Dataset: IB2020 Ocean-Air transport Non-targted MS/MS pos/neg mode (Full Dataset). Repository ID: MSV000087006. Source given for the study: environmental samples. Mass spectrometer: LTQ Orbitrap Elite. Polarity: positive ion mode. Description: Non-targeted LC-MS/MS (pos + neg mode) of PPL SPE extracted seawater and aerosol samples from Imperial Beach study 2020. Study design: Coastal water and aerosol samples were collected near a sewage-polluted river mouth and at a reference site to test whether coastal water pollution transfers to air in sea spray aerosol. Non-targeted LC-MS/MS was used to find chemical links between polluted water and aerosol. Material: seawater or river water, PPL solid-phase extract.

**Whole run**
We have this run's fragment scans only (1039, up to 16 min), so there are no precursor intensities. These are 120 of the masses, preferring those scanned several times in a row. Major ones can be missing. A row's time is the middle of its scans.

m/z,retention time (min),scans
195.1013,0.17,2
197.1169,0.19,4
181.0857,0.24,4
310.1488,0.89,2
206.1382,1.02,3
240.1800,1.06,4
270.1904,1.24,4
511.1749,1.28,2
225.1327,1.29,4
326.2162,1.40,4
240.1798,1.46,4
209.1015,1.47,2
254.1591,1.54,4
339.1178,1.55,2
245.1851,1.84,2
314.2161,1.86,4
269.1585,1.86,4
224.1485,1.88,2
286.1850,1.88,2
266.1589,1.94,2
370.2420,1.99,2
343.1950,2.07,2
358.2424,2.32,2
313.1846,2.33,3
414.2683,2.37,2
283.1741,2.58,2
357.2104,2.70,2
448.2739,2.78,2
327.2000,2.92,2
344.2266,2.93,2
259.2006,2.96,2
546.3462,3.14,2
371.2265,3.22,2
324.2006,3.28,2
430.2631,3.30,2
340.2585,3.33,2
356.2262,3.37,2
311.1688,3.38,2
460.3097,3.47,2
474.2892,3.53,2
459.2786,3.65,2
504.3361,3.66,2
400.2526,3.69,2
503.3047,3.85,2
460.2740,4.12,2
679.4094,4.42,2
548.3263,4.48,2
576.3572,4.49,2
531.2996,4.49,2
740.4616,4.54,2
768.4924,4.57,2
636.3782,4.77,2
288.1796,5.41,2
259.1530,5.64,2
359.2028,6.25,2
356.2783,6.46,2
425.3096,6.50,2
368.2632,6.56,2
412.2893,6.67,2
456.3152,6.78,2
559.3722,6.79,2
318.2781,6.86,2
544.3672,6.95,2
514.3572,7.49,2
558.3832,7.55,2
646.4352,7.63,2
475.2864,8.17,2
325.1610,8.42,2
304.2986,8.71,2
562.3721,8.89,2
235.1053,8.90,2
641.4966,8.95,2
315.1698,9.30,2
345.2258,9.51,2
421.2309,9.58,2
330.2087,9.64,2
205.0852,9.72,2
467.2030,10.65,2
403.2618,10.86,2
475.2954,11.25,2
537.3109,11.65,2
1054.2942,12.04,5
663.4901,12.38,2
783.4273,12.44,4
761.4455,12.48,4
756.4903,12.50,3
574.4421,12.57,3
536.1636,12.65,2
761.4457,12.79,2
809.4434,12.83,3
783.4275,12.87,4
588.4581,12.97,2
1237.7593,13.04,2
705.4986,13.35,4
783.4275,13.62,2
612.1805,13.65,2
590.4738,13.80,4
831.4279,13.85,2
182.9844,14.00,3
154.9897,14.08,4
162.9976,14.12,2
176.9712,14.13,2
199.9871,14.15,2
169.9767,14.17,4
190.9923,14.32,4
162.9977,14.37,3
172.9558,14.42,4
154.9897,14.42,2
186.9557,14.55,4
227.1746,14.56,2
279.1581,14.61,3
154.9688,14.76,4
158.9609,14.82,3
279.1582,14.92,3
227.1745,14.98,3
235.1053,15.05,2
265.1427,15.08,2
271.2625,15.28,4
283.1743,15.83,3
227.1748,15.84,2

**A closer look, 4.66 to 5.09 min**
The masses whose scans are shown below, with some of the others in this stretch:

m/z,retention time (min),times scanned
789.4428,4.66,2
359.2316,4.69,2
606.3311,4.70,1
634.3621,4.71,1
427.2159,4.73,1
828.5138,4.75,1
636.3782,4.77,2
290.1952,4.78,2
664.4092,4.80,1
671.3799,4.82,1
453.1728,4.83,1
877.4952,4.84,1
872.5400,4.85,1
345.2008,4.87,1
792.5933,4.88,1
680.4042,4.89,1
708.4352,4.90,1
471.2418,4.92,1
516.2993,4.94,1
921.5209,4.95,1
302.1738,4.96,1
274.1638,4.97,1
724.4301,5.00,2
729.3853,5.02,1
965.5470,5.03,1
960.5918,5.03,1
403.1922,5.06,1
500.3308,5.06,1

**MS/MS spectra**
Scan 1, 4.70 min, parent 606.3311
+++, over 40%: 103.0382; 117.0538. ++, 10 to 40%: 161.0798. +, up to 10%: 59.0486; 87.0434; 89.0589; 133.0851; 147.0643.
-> [M+NH4]+ of C25H48O15, probably COC(=O)COCCOCCOCCOCCOCCOCCOCCOCCOCCOCCOCC(=O)O. Likely class: Carboxylic acids and derivatives.
Fragment ions:
m/z 161.0798 C7H13O4+ from *CCOCCOCC(=O)OC
m/z 147.0643 C6H11O4+
m/z 133.0851 C6H13O3+
m/z 117.0538 C5H9O3+ from *CCOCC(=O)OC
m/z 103.0382 C4H7O3+
m/z 89.0589 C4H9O2+
m/z 87.0434 C4H7O2+
m/z 59.0486 C3H7O+
Chance of each structure for C25H48O15 [M+NH4]+:
0.71 COC(=O)COCCOCCOCCOCCOCCOCCOCCOCCOCCOCCOCC(=O)O
0.29 something else

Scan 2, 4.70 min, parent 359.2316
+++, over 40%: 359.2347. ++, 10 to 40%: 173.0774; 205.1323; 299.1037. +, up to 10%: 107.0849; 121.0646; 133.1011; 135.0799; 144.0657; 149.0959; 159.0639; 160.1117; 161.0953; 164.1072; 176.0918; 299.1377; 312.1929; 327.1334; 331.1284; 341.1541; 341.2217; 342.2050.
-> Tentative composition C21H31N2O3+.

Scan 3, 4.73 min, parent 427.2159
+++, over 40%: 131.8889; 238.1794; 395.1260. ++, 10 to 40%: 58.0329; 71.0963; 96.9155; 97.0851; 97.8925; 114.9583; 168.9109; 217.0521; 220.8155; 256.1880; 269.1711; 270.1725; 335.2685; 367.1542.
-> Tentative composition C18H35O11+. This scan alone may not settle the call.

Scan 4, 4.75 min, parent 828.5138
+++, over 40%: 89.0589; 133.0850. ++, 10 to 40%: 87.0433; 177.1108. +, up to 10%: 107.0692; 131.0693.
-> [M+NH4]+ of C36H74O19, probably OCCOCCOCCOCCOCCOCCOCCOCCOCCOCCOCCOCCOCCOCCOCCOCCOCCOCCO. Likely class: Organooxygen compounds.
Fragment ions:
m/z 177.1108 C8H17O4+ from *CCOCCOCCOCCO
m/z 133.0850 C6H13O3+ from *CCOCCOCCO
m/z 131.0693 C6H11O3+
m/z 107.0692 C4H11O3+ from *OCCOCCO
m/z 89.0589 C4H9O2+ from *CCOCCO
m/z 87.0433 C4H7O2+
Chance of each structure for C36H74O19 [M+NH4]+:
0.70 OCCOCCOCCOCCOCCOCCOCCOCCOCCOCCOCCOCCOCCOCCOCCOCCOCCOCCO
0.30 something else

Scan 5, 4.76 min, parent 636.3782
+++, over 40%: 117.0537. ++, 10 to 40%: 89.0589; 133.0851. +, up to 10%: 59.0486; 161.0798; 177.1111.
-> [M+NH4]+ of C27H54O15, probably COC(=O)COCCOCCOCCOCCOCCOCCOCCOCCOCCOCCOCCOCCO. Likely class: Carboxylic acids and derivatives.
Fragment ions:
m/z 177.1111 C8H17O4+ from *CCOCCOCCOCCO
m/z 161.0798 C7H13O4+
m/z 133.0851 C6H13O3+ from *CCOCCOCCO
m/z 117.0537 C5H9O3+
m/z 89.0589 C4H9O2+ from *CCOCCO
m/z 59.0486 C3H7O+
Chance of each structure for C27H54O15 [M+NH4]+:
0.74 COC(=O)COCCOCCOCCOCCOCCOCCOCCOCCOCCOCCOCCOCCO
0.06 O=C(O)CCOCCOCCOCCOCCOCCOCCOCCOCCOCCOCCOCCOCCO
0.20 something else

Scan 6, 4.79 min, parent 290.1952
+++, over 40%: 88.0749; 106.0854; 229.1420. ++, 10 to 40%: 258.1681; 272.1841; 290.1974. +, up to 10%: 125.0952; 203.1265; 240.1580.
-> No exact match. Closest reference: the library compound, O=C(CCCCCCCCCO)N(CCO)CCO ([M+H]+ 276.2169), shifted by +13.9793 (+O -H2). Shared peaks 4, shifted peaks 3. Ion C14H28NO5+, neutral C14H27NO5. The link is tentative.
Fragment ions:
m/z 290.1974 precursor
m/z 272.1841 C14H26NO4+ loss of H2O
m/z 229.1420 C12H21O4+ loss of C2H7NO
m/z 125.0952 C8H13O+
m/z 106.0854 C4H12NO2+
m/z 88.0749 C4H10NO+

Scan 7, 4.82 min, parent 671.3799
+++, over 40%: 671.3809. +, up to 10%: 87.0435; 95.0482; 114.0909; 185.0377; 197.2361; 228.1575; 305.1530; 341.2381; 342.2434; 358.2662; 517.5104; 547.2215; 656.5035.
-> The ion is C29H60NaO15+. This ion alone may not settle the call.

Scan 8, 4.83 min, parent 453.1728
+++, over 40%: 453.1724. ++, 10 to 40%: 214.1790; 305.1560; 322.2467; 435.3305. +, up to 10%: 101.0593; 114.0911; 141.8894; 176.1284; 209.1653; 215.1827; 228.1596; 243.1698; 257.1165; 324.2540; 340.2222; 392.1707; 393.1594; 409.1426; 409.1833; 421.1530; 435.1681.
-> Tentative composition C22H29O10+. This scan alone may not settle the call.

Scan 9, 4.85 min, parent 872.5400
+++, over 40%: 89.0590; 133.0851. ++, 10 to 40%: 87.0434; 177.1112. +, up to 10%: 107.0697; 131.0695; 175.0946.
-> [M+NH4]+ of C38H78O20, probably OCCOCCOCCOCCOCCOCCOCCOCCOCCOCCOCCOCCOCCOCCOCCOCCOCCOCCOCCO. Likely class: Organooxygen compounds.
Fragment ions:
m/z 177.1112 C8H17O4+ from *CCOCCOCCOCCO
m/z 175.0946 C8H15O4+
m/z 133.0851 C6H13O3+ from *CCOCCOCCO
m/z 131.0695 C6H11O3+
m/z 107.0697 C4H11O3+ from *OCCOCCO
m/z 89.0590 C4H9O2+ from *CCOCCO
m/z 87.0434 C4H7O2+
Chance of each structure for C38H78O20 [M+NH4]+:
0.73 OCCOCCOCCOCCOCCOCCOCCOCCOCCOCCOCCOCCOCCOCCOCCOCCOCCOCCOCCO
0.27 something else

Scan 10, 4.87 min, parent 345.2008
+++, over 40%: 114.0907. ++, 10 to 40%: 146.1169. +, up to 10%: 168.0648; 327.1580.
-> Ion C16H29N2O6+, likely [M+H]+ of C16H28N2O6; structure open.
Fragment ions:
m/z 168.0648 C8H10NO3+
m/z 146.1169 C7H16NO2+
m/z 114.0907 C6H12NO+
Chance of each structure for C16H28N2O6 [M+H]+:
0.17 COC(=O)CCCCCNC(=O)C(=O)NCCCCCC(=O)OC (in silico)
0.83 something else

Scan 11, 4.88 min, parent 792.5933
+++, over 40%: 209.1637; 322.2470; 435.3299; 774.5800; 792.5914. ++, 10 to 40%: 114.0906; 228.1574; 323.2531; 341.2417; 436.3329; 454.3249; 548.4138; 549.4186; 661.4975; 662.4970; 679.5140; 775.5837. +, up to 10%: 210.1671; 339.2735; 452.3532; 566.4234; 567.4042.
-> Precursor loses H2O to 774.5800. Fragments with one fitting formula: 114.0906 C6H12NO+.

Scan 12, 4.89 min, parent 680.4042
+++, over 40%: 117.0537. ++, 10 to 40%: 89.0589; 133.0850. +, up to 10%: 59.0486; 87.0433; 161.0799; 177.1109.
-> Tentatively COC(=O)COCCOCCOCCOCCOCCOCCOCCOCCOCCOCCOCCOCCOCCO (C29H58O16, [M+NH4]+). Likely class: Carboxylic acids and derivatives.
Fragment ions:
m/z 177.1109 C8H17O4+
m/z 161.0799 C7H13O4+
m/z 133.0850 C6H13O3+
m/z 117.0537 C5H9O3+
m/z 89.0589 C4H9O2+
m/z 87.0433 C4H7O2+
m/z 59.0486 C3H7O+
Chance of each structure for C29H58O16 [M+NH4]+:
0.69 COC(=O)COCCOCCOCCOCCOCCOCCOCCOCCOCCOCCOCCOCCOCCO
0.03 O=C(O)CCOCCOCCOCCOCCOCCOCCOCCOCCOCCOCCOCCOCCOCCO
0.28 something else

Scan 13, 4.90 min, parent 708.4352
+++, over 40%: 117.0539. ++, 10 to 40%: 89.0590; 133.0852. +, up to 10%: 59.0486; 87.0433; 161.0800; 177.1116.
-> Ion C31H66NO16+, likely [M+NH4]+ of C31H62O16; structure open.
Fragment ions:
m/z 177.1116 C8H17O4+
m/z 161.0800 C7H13O4+
m/z 133.0852 C6H13O3+
m/z 117.0539 C5H9O3+
m/z 89.0590 C4H9O2+
m/z 87.0433 C4H7O2+
m/z 59.0486 C3H7O+
Chance of each structure for C31H62O16 [M+NH4]+:
0.07 CCOCCOCCOCCOCCOCCOCCOCCOCCOCCOCCOCCOCCOCCOCC(=O)OC (in silico)
0.06 CCOC(=O)CCOCCOCCOCCOCCOCCOCCOCCOCCOCCOCCOCCOCCOCCO (in silico)
0.03 OCCOCCOCCOCCOCCOCCOCCOCCOCCOCCOCCOCCOCCOCCOCC1CO1
0.84 something else

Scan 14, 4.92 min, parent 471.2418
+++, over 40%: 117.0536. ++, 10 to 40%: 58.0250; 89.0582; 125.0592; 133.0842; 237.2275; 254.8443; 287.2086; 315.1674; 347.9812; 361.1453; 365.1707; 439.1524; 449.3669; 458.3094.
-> [M+H]+ of C20H38O12, probably O=C(O)CCOCCOCCOCCOCCOCCOCCOCCOCCC(=O)O.

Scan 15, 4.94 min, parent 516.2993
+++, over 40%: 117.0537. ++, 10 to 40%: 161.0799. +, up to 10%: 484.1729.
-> Ion C22H46NO12+, likely [M+NH4]+ of C22H42O12; structure open. This scan alone may not settle the call.
Fragment ions:
m/z 161.0799 C7H13O4+
m/z 117.0537 C5H9O3+

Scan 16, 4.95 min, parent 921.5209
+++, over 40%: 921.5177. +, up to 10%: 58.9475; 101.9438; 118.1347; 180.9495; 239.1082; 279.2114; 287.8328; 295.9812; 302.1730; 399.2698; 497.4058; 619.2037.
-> Tentative composition C40H82NaO21+. This scan alone may not settle the call.

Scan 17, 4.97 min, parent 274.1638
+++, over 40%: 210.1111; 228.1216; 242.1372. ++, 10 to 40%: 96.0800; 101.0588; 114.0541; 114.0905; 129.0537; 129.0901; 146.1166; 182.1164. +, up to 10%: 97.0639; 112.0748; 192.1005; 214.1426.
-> Ion C13H24NO5+, likely [M+H]+ of C13H23NO5; structure open. Likely class: Fatty Acyls.
Fragment ions:
m/z 242.1372 C12H20NO4+ loss of CH4O
m/z 228.1216 C11H18NO4+ loss of C2H6O
m/z 214.1426 C11H20NO3+ loss of C2H4O2
m/z 210.1111 C11H16NO3+
m/z 192.1005 C11H14NO2+
m/z 182.1164 C10H16NO2+ loss of C3H8O3
m/z 146.1166 C7H16NO2+
m/z 129.0901 C7H13O2+
m/z 129.0537 C6H9O3+
m/z 114.0905 C6H12NO+
m/z 114.0541 C5H8NO2+
m/z 112.0748 C6H10NO+
m/z 101.0588 C5H9O2+
m/z 97.0639 C6H9O+
m/z 96.0800 C6H10N+
Chance of each structure for C13H23NO5 [M+H]+:
0.11 COC(=O)CCCCCNC(=O)CCCC(=O)OC (in silico)
0.04 6-[(6-methoxy-6-oxohexyl)amino]-6-oxohexanoic acid, COC(=O)CCCCCNC(=O)CCCCC(=O)O
0.85 something else

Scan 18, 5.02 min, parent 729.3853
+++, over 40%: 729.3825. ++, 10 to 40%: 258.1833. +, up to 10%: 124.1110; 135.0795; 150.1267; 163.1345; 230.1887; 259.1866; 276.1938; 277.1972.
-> Tentative composition C31H62NaO17+. This scan alone may not settle the call.

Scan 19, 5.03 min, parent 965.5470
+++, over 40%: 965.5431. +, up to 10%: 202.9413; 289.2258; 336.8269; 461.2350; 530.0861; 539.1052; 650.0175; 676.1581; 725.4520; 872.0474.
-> The ion is C42H86NaO22+. This ion alone may not settle the call.

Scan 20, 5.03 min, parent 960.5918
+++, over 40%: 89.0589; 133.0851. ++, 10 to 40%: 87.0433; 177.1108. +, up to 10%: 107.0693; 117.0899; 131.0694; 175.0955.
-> [M+NH4]+ of C42H86O22, probably OCCOCCOCCOCCOCCOCCOCCOCCOCCOCCOCCOCCOCCOCCOCCOCCOCCOCCOCCOCCOCCO. Likely class: Organooxygen compounds.
Fragment ions:
m/z 177.1108 C8H17O4+ from *CCOCCOCCOCCO
m/z 175.0955 C8H15O4+
m/z 133.0851 C6H13O3+ from *CCOCCOCCO
m/z 131.0694 C6H11O3+
m/z 117.0899 C6H13O2+
m/z 107.0693 C4H11O3+ from *OCCOCCO
m/z 89.0589 C4H9O2+ from *CCOCCO
m/z 87.0433 C4H7O2+
Chance of each structure for C42H86O22 [M+NH4]+:
0.76 OCCOCCOCCOCCOCCOCCOCCOCCOCCOCCOCCOCCOCCOCCOCCOCCOCCOCCOCCOCCOCCO
0.24 something else

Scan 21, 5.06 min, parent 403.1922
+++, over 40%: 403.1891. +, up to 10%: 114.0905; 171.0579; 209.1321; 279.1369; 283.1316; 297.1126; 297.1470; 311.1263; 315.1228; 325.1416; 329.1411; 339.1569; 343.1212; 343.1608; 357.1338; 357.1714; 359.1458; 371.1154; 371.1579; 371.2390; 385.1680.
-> Tentative composition C17H32NaO9+. This scan alone may not settle the call.

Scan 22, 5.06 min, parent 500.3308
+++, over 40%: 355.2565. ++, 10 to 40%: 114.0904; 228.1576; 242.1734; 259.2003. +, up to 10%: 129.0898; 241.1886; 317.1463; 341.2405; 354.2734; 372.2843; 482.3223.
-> Ion C25H46N3O7+, likely [M+H]+ of C25H45N3O7; structure open. Likely class: Fatty Acyls.
Fragment ions:
m/z 355.2565 C19H35N2O4+
m/z 354.2734 C19H36N3O3+
m/z 341.2405 C18H33N2O4+
m/z 259.2003 C13H27N2O3+
m/z 242.1734 C13H24NO3+
m/z 241.1886 C13H25N2O2+
m/z 228.1576 C12H22NO3+
m/z 129.0898 C7H13O2+
m/z 114.0904 C6H12NO+

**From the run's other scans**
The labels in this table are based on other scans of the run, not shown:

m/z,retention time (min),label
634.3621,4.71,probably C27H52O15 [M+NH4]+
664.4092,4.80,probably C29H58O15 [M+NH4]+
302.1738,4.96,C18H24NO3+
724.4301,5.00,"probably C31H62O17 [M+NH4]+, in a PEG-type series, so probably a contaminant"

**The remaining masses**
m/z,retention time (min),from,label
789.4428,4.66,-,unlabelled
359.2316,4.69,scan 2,tentatively C21H31N2O3+
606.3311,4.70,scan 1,"likely COC(=O)COCCOCCOCCOCCOCCOCCOCCOCCOCCOCCOCC(=O)O, C25H48O15 [M+NH4]+, usually a lab contaminant"
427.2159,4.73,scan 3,tentatively C18H35O11+
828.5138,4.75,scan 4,"likely OCCOCCOCCOCCOCCOCCOCCOCCOCCOCCOCCOCCOCCOCCOCCOCCOCCOCCO, C36H74O19 [M+NH4]+, usually a lab contaminant"
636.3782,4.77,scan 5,"likely COC(=O)COCCOCCOCCOCCOCCOCCOCCOCCOCCOCCOCCOCCO, C27H54O15 [M+NH4]+, usually a lab contaminant"
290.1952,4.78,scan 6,probably C14H27NO5 [M+H]+
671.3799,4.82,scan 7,probably C29H60NaO15+
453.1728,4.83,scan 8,tentatively C22H29O10+
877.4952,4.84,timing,"probably [M+Na]+ of the molecule that gives 872.5400 (C38H78O20), usually a lab contaminant"
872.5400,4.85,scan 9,"likely OCCOCCOCCOCCOCCOCCOCCOCCOCCOCCOCCOCCOCCOCCOCCOCCOCCOCCOCCO, C38H78O20 [M+NH4]+, usually a lab contaminant"
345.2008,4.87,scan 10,probably C16H28N2O6 [M+H]+
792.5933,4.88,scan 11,unlabelled
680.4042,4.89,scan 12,"tentatively COC(=O)COCCOCCOCCOCCOCCOCCOCCOCCOCCOCCOCCOCCOCCO, C29H58O16 [M+NH4]+, usually a lab contaminant"
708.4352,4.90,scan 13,probably C31H62O16 [M+NH4]+
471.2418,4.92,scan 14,"likely O=C(O)CCOCCOCCOCCOCCOCCOCCOCCOCCC(=O)O, C20H38O12 [M+H]+, usually a lab contaminant"
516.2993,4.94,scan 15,probably C22H42O12 [M+NH4]+
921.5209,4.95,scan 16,tentatively C40H82NaO21+
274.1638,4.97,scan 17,probably C13H23NO5 [M+H]+
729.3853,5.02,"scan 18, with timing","probably [M+Na]+ of the molecule that gives 724.4301 (C31H62O17), in a PEG-type series, so probably a contaminant"
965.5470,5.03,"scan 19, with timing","probably [M+Na]+ of the molecule that gives 960.5918 (C42H86O22), usually a lab contaminant"
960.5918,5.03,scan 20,"likely OCCOCCOCCOCCOCCOCCOCCOCCOCCOCCOCCOCCOCCOCCOCCOCCOCCOCCOCCOCCOCCO, C42H86O22 [M+NH4]+, usually a lab contaminant"
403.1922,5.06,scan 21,tentatively C17H32NaO9+
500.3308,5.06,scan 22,probably C25H45N3O7 [M+H]+

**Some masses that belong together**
- At 4.85 min, 2 masses probably come from one molecule, likely OCCOCCOCCOCCOCCOCCOCCOCCOCCOCCOCCOCCOCCOCCOCCOCCOCCOCCOCCO (C38H78O20), usually a lab contaminant: 872.5400 [M+NH4]+ and 877.4952 [M+Na]+.
- At 5.00 min, 2 masses probably come from one molecule, C31H62O17, in a PEG-type series, so probably a contaminant: 724.4301 [M+NH4]+ and 729.3853 [M+Na]+.
- At 5.03 min, 2 masses probably come from one molecule, likely OCCOCCOCCOCCOCCOCCOCCOCCOCCOCCOCCOCCOCCOCCOCCOCCOCCOCCOCCOCCOCCO (C42H86O22), usually a lab contaminant: 960.5918 [M+NH4]+ and 965.5470 [M+Na]+.